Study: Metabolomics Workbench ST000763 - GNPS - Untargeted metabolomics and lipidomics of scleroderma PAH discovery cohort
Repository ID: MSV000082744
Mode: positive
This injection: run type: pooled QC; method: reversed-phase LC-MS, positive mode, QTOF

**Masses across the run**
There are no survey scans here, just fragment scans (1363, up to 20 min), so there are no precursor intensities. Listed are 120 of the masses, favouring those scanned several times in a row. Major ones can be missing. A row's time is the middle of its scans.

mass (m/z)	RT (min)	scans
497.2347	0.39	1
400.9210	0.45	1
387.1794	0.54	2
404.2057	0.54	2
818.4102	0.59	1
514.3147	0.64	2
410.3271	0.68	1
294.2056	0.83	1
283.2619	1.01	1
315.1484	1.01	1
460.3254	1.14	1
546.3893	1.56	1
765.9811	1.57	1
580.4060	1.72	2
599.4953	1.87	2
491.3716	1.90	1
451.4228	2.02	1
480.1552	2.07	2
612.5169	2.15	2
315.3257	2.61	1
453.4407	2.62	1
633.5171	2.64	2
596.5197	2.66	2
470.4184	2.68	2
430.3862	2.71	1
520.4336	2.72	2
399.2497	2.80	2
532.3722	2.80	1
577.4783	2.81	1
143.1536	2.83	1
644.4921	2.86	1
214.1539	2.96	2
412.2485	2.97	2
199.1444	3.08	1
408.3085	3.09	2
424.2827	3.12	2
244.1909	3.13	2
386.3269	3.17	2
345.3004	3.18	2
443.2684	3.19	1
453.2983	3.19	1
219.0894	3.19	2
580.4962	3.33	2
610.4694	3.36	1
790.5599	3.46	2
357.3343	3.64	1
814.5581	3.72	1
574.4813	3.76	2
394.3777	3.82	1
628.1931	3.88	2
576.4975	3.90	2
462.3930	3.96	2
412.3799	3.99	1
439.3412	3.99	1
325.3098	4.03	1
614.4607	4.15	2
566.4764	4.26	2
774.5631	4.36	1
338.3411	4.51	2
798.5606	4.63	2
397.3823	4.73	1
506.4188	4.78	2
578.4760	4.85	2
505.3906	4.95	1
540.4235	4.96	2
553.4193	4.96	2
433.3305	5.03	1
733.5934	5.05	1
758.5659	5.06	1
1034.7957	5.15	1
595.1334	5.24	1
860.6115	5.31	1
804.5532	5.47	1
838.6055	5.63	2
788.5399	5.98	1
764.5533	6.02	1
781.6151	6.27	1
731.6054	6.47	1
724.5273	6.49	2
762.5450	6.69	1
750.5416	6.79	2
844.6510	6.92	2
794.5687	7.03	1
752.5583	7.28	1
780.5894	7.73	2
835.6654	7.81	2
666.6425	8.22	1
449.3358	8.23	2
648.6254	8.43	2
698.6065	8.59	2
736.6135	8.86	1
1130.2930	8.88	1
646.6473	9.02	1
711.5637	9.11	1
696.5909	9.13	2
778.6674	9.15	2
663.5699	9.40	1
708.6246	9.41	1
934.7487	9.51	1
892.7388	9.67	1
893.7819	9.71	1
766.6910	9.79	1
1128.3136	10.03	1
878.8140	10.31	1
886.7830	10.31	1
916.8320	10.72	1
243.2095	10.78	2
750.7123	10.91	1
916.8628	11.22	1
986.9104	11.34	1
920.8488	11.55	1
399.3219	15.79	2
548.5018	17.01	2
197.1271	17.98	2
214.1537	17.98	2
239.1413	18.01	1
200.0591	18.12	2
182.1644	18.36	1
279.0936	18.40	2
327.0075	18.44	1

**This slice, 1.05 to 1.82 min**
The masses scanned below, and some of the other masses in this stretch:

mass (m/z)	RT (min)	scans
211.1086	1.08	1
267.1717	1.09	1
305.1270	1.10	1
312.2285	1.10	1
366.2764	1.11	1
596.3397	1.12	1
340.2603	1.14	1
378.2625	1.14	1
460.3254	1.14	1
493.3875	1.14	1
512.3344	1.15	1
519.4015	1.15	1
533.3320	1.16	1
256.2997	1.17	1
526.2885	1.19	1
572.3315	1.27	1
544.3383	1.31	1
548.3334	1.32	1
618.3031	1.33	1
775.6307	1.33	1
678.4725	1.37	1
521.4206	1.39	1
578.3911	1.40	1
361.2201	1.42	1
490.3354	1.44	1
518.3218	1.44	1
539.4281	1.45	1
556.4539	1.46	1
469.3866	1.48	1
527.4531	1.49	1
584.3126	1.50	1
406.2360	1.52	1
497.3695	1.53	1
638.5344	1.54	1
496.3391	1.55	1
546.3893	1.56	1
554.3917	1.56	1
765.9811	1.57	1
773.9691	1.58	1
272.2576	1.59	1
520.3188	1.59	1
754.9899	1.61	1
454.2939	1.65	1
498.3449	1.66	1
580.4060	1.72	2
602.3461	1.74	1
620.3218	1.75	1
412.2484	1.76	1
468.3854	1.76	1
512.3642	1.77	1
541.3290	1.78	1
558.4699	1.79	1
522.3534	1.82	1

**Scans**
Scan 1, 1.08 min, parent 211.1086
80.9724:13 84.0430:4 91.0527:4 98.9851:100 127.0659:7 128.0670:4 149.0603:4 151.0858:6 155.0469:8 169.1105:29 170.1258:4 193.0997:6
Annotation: C8H20O4P+; most likely C8H19O4P as [M+H]+. No structure assigned. This scan alone may not settle the call.
Annotated peaks:
193.0997 = C8H18O3P+ loss of H2O
155.0469 = C4H12O4P+ loss of C4H8
98.9851 = H4O4P+
Ranked candidates for C8H19O4P [M+H]+:
Di-n-butyl phosphate, CCCCOP(=O)(O)OCCCC 11%
Octyl dihydrogen phosphate, CCCCCCCCOP(=O)(O)O 5%
other 84%

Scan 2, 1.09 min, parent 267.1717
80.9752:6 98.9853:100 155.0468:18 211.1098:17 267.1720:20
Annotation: C12H27O4P, seen as [M+H]+; assigned to Tributyl phosphate, CCCCOP(=O)(OCCCC)OCCCC. Class: Organic phosphoric acids and derivatives.
Annotated peaks:
267.1720 = C12H28O4P+ precursor
211.1098 = C8H20O4P+ from *OP(=O)(OCCCC)OCCCC
155.0468 = C4H12O4P+
98.9853 = H4O4P+
Ranked candidates for C12H27O4P [M+H]+:
Tributyl phosphate, CCCCOP(=O)(OCCCC)OCCCC 92%
other 8%

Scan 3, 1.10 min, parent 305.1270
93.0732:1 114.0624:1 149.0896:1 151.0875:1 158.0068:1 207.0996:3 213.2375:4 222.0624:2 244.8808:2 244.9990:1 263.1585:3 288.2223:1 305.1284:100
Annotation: Comes out with scan 2, and together they fit one molecule, C12H27O4P, as [M+H]+ there and [M+K]+ here. The ion is then C12H27KO4P+.

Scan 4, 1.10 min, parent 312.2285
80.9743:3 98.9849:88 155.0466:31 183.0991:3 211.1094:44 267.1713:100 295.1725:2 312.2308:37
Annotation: C14H35NO4P+; most likely C14H31O4P as [M+NH4]+. No structure assigned.
Annotated peaks:
312.2308 = C14H35NO4P+ precursor
267.1713 = C12H28O4P+ loss of C2H7N
211.1094 = C8H20O4P+
155.0466 = C4H12O4P+
98.9849 = H4O4P+
Ranked candidates for C14H31O4P [M+NH4]+:
dibutyl hexyl phosphate, CCCCCCOP(=O)(OCCCC)OCCCC 11%
butyl ethyl octyl phosphate, CCCCCCCCOP(=O)(OCC)OCCCC 4%
other 85%

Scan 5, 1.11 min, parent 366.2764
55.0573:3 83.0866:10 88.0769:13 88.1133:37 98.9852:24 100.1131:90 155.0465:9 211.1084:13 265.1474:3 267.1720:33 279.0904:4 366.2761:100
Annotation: Ion formula probably C18H41NO4P+.
Annotated peaks:
366.2761 = C18H41NO4P+ precursor
267.1720 = C12H28O4P+ loss of C6H13N
211.1084 = C8H20O4P+
155.0465 = C4H12O4P+
100.1131 = C6H14N+
98.9852 = H4O4P+
83.0866 = C6H11+

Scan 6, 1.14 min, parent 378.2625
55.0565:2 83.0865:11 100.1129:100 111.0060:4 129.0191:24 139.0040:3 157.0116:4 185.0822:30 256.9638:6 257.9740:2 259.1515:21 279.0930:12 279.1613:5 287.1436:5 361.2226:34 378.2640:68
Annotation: C22H36NO4+; most likely C22H35NO4 as [M+H]+. No structure assigned. This scan alone may not settle the call.
Annotated peaks:
378.2640 = C22H36NO4+ precursor
185.0822 = C9H13O4+
129.0191 = C5H5O4+
100.1129 = C6H14N+
83.0865 = C6H11+
Ranked candidates for C22H35NO4 [M+H]+:
CCCCCCCCOC(=O)c1ccccc1C(=O)OCCN(CC)CC 14%
other 86%

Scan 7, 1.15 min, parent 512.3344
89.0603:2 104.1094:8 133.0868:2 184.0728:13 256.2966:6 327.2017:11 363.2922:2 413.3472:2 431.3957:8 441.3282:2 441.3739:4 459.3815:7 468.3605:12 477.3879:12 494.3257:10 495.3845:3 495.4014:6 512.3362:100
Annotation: Ion formula probably C24H51NO8P+. This scan alone may not settle the call.

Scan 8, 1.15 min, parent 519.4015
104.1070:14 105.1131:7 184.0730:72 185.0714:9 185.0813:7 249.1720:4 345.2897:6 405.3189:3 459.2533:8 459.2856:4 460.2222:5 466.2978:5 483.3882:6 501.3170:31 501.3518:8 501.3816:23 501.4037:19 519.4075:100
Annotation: Fragments with one fitting formula: 105.1131 C3H13N4+, 104.1070 C5H14NO+.

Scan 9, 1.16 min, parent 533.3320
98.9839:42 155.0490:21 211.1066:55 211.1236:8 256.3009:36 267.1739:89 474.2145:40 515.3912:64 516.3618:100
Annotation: Appears at about the same time as scan 2, and together they fit one molecule, C12H27O4P, as [M+H]+ there and [2M+H]+ here. The ion is then C24H55O8P2+.

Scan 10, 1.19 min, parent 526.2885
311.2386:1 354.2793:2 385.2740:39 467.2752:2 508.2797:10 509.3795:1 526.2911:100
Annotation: Likely the lipid LPE 22:6 (C27H44NO7P, [M+H]+).
Annotated peaks:
526.2911 = C27H45NO7P+ precursor
508.2797 = C27H43NO6P+ loss of H2O
385.2740 = C25H37O3+

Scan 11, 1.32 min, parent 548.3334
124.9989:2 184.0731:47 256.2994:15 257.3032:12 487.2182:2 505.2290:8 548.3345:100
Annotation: Ion formula probably C27H51NO8P+. This scan alone may not settle the call.
Annotated peaks:
548.3345 = C27H51NO8P+ precursor
256.2994 = C17H38N+
184.0731 = C5H15NO4P+

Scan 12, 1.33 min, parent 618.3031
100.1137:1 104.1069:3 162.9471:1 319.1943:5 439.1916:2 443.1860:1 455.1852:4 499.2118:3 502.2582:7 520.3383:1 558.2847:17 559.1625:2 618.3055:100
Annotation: Losses from the precursor: C2H4O2 to 558.2847. Fragments with one fitting formula: 104.1069 C5H14NO+.

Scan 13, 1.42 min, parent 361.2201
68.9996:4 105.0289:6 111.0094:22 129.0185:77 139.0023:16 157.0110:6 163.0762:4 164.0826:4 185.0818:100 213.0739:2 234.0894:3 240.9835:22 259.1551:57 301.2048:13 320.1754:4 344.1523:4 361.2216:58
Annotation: Likely Tributyl citrate, CCCCOC(=O)CC(O)(CC(=O)OCCCC)C(=O)OCCCC (C18H32O7, [M+H]+).
Annotated peaks:
361.2216 = C18H33O7+ precursor
259.1551 = C13H23O5+
185.0818 = C9H13O4+
163.0762 = C10H11O2+
129.0185 = C5H5O4+
Ranked candidates for C18H32O7 [M+H]+:
Tributyl citrate, CCCCOC(=O)CC(O)(CC(=O)OCCCC)C(=O)OCCCC 88%
other 12%

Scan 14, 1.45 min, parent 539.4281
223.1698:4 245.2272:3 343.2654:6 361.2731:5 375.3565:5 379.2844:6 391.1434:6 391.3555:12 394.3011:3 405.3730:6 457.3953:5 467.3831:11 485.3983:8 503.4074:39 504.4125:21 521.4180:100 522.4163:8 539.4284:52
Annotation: C32H59O6+; most likely C32H58O6 as [M+H]+. No structure assigned.
Annotated peaks:
539.4284 = C32H59O6+ precursor
521.4180 = C32H57O5+ loss of H2O
503.4074 = C32H55O4+ loss of 2 H2O
485.3983 = C32H53O3+ loss of 3 H2O
405.3730 = C27H49O2+
391.3555 = C26H47O2+
379.2844 = C23H39O4+
223.1698 = C14H23O2+
Ranked candidates for C32H58O6 [M+H]+:
13,20-dioxodotriacontanedioic acid, O=C(O)CCCCCCCCCCCC(=O)CCCCCCC(=O)CCCCCCCCCCCC(=O)O 11%
other 89%

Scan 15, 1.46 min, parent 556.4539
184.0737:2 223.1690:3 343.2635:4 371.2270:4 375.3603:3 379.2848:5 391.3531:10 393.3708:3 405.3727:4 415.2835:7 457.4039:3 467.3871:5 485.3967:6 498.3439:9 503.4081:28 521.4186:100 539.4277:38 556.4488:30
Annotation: Comes out with scan 14, and the two masses fit one molecule, C32H58O6, as [M+H]+ there and [M+NH4]+ here. So this ion is probably C32H62NO6+.
Annotated peaks:
539.4277 = C32H59O6+ loss of NH3
521.4186 = C32H57O5+ loss of H2O + NH3
503.4081 = C32H55O4+ loss of 2 H2O + NH3
485.3967 = C32H53O3+
467.3871 = C32H51O2+
Ranked candidates for C32H58O6 [M+NH4]+:
13,20-dioxodotriacontanedioic acid, O=C(O)CCCCCCCCCCCC(=O)CCCCCCC(=O)CCCCCCCCCCCC(=O)O 34%
other 66%

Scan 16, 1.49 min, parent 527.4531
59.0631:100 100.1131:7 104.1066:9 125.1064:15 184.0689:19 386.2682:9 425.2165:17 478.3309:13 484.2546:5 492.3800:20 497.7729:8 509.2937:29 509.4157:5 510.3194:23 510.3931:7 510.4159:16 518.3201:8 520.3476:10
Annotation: Fragments with one fitting formula: 104.1066 C5H14NO+, 100.1131 C6H14N+.

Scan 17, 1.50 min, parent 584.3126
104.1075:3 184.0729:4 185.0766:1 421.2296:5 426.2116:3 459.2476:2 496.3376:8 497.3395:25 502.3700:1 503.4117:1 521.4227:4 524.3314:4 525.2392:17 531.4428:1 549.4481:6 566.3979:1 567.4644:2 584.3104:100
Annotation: Losses from the precursor: C3H9N to 525.2392. Fragments with one fitting formula: 104.1075 C5H14NO+.

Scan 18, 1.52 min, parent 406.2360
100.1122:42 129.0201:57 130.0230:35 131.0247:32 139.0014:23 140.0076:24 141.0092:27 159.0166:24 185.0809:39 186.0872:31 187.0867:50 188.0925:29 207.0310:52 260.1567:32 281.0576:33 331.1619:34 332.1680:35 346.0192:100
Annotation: Fragments with one fitting formula: 100.1122 C6H14N+.

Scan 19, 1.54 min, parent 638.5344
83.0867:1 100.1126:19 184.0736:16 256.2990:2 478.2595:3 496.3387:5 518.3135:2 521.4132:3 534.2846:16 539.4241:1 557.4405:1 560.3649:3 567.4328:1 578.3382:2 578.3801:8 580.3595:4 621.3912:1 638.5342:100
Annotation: Fragments with one fitting formula: 100.1126 C6H14N+, 83.0867 C6H11+.

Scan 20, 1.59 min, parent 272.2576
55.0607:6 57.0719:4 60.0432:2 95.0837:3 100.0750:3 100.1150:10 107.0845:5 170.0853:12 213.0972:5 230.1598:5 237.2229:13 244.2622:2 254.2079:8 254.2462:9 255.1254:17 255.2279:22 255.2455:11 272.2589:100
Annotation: Ion formula probably C16H34NO2+.

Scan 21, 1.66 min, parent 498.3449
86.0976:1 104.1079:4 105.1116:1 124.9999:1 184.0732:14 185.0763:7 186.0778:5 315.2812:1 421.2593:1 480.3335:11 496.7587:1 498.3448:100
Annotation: Ion formula probably C24H51NO7P+. The selected precursor is its M+2 isotope peak.

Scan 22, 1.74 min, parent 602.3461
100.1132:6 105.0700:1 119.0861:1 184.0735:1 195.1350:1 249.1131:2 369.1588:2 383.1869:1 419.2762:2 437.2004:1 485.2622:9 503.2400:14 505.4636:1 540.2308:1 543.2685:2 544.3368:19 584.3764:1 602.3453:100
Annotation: Fragments with one fitting formula: 119.0861 C9H11+, 105.0700 C8H9+, 100.1132 C6H14N+.

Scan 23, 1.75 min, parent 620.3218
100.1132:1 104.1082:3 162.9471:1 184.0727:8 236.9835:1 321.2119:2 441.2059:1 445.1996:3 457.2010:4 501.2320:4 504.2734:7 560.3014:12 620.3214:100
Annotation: Losses from the precursor: C2H4O2 to 560.3014. Fragments with one fitting formula: 100.1132 C6H14N+.

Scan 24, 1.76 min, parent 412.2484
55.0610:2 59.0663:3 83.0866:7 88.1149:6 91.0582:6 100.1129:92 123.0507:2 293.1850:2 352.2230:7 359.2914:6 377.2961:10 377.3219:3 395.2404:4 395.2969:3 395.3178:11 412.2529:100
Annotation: Fragments with one fitting formula: 100.1129 C6H14N+, 83.0866 C6H11+.

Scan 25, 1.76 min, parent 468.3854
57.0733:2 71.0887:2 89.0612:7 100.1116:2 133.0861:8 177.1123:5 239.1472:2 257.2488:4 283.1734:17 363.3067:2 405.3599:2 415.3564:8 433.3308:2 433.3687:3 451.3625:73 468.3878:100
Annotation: C24H54NO7+; most likely C24H50O7 as [M+NH4]+. No structure assigned. This scan alone may not settle the call.
Annotated peaks:
468.3878 = C24H54NO7+ precursor
451.3625 = C24H51O7+ loss of NH3
257.2488 = C16H33O2+
Ranked candidates for C24H50O7 [M+NH4]+:
Hexaethylene glycol monododecyl ether, CCCCCCCCCCCCOCCOCCOCCOCCOCCOCCO 25%
CCCCCCCCCCC(C)OCCOCCOCCOCCOCCOCCO (in silico) 6%
other 69%

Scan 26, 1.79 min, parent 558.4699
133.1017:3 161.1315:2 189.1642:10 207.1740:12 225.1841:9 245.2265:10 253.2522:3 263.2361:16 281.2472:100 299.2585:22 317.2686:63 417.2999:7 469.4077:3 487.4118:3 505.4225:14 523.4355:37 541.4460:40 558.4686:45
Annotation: Ion formula probably C32H64NO6+.
Annotated peaks:
558.4686 = C32H64NO6+ precursor
541.4460 = C32H61O6+ loss of NH3
523.4355 = C32H59O5+ loss of H2O + NH3
505.4225 = C32H57O4+ loss of 2 H2O + NH3
317.2686 = C18H37O4+
299.2585 = C18H35O3+
281.2472 = C18H33O2+
263.2361 = C18H31O+
245.2265 = C18H29+
225.1841 = C14H25O2+
207.1740 = C14H23O+
189.1642 = C14H21+

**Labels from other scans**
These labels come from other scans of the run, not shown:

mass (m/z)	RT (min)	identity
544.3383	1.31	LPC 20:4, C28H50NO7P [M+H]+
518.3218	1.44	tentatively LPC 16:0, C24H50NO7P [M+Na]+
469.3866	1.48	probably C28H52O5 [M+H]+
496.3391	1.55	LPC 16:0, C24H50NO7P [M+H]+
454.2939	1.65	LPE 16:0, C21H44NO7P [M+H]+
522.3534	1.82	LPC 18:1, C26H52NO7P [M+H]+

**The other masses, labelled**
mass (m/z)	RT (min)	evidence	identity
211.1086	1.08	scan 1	probably C8H19O4P [M+H]+
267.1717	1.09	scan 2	Tributyl phosphate, C12H27O4P [M+H]+, usually a lab contaminant
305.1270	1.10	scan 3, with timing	probably [M+K]+ of the molecule that gives 267.1717 (Tributyl phosphate), usually a lab contaminant
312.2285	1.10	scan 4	probably C14H31O4P [M+NH4]+
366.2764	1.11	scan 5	tentatively C18H41NO4P+
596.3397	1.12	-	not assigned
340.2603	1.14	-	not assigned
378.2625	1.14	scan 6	probably C22H35NO4 [M+H]+
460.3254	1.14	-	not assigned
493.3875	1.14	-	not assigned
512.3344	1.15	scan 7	tentatively C24H51NO8P+
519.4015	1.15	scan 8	not assigned
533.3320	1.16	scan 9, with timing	probably [2M+H]+ of the molecule that gives 267.1717 (Tributyl phosphate), usually a lab contaminant
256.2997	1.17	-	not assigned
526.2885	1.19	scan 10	likely LPE 22:6, C27H44NO7P [M+H]+
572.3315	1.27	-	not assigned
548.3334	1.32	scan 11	tentatively C27H51NO8P+
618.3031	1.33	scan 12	not assigned
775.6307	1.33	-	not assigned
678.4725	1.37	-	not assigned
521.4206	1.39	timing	probably [M+H-H2O]+ of the molecule that gives 539.4281 (C32H58O6)
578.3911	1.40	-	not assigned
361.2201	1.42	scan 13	likely Tributyl citrate, C18H32O7 [M+H]+, usually a lab contaminant
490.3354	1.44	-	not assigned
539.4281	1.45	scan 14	probably C32H58O6 [M+H]+
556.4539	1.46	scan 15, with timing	probably [M+NH4]+ of the molecule that gives 539.4281 (C32H58O6)
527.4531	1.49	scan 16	not assigned
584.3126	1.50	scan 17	not assigned
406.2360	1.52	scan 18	not assigned
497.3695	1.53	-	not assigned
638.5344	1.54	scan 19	not assigned
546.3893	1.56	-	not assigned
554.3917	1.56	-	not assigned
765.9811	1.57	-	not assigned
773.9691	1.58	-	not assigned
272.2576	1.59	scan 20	tentatively C16H34NO2+
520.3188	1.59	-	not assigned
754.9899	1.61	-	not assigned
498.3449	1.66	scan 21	perhaps an isotope peak of C24H51NO7P+
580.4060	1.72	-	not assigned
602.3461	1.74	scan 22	not assigned
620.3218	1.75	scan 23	not assigned
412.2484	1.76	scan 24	not assigned
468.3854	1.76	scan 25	probably C24H50O7 [M+NH4]+
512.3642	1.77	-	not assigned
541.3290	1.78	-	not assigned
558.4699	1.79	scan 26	tentatively C32H64NO6+

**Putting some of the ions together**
- At 1.09 min, 3 masses probably come from one molecule, Tributyl phosphate (C12H27O4P), usually a lab contaminant: 267.1717 [M+H]+, 305.1270 [M+K]+ and 533.3320 [2M+H]+.
- At 1.45 min, 3 masses probably come from one molecule, C32H58O6: 539.4281 [M+H]+, 556.4539 [M+NH4]+ and 521.4206 [M+H-H2O]+.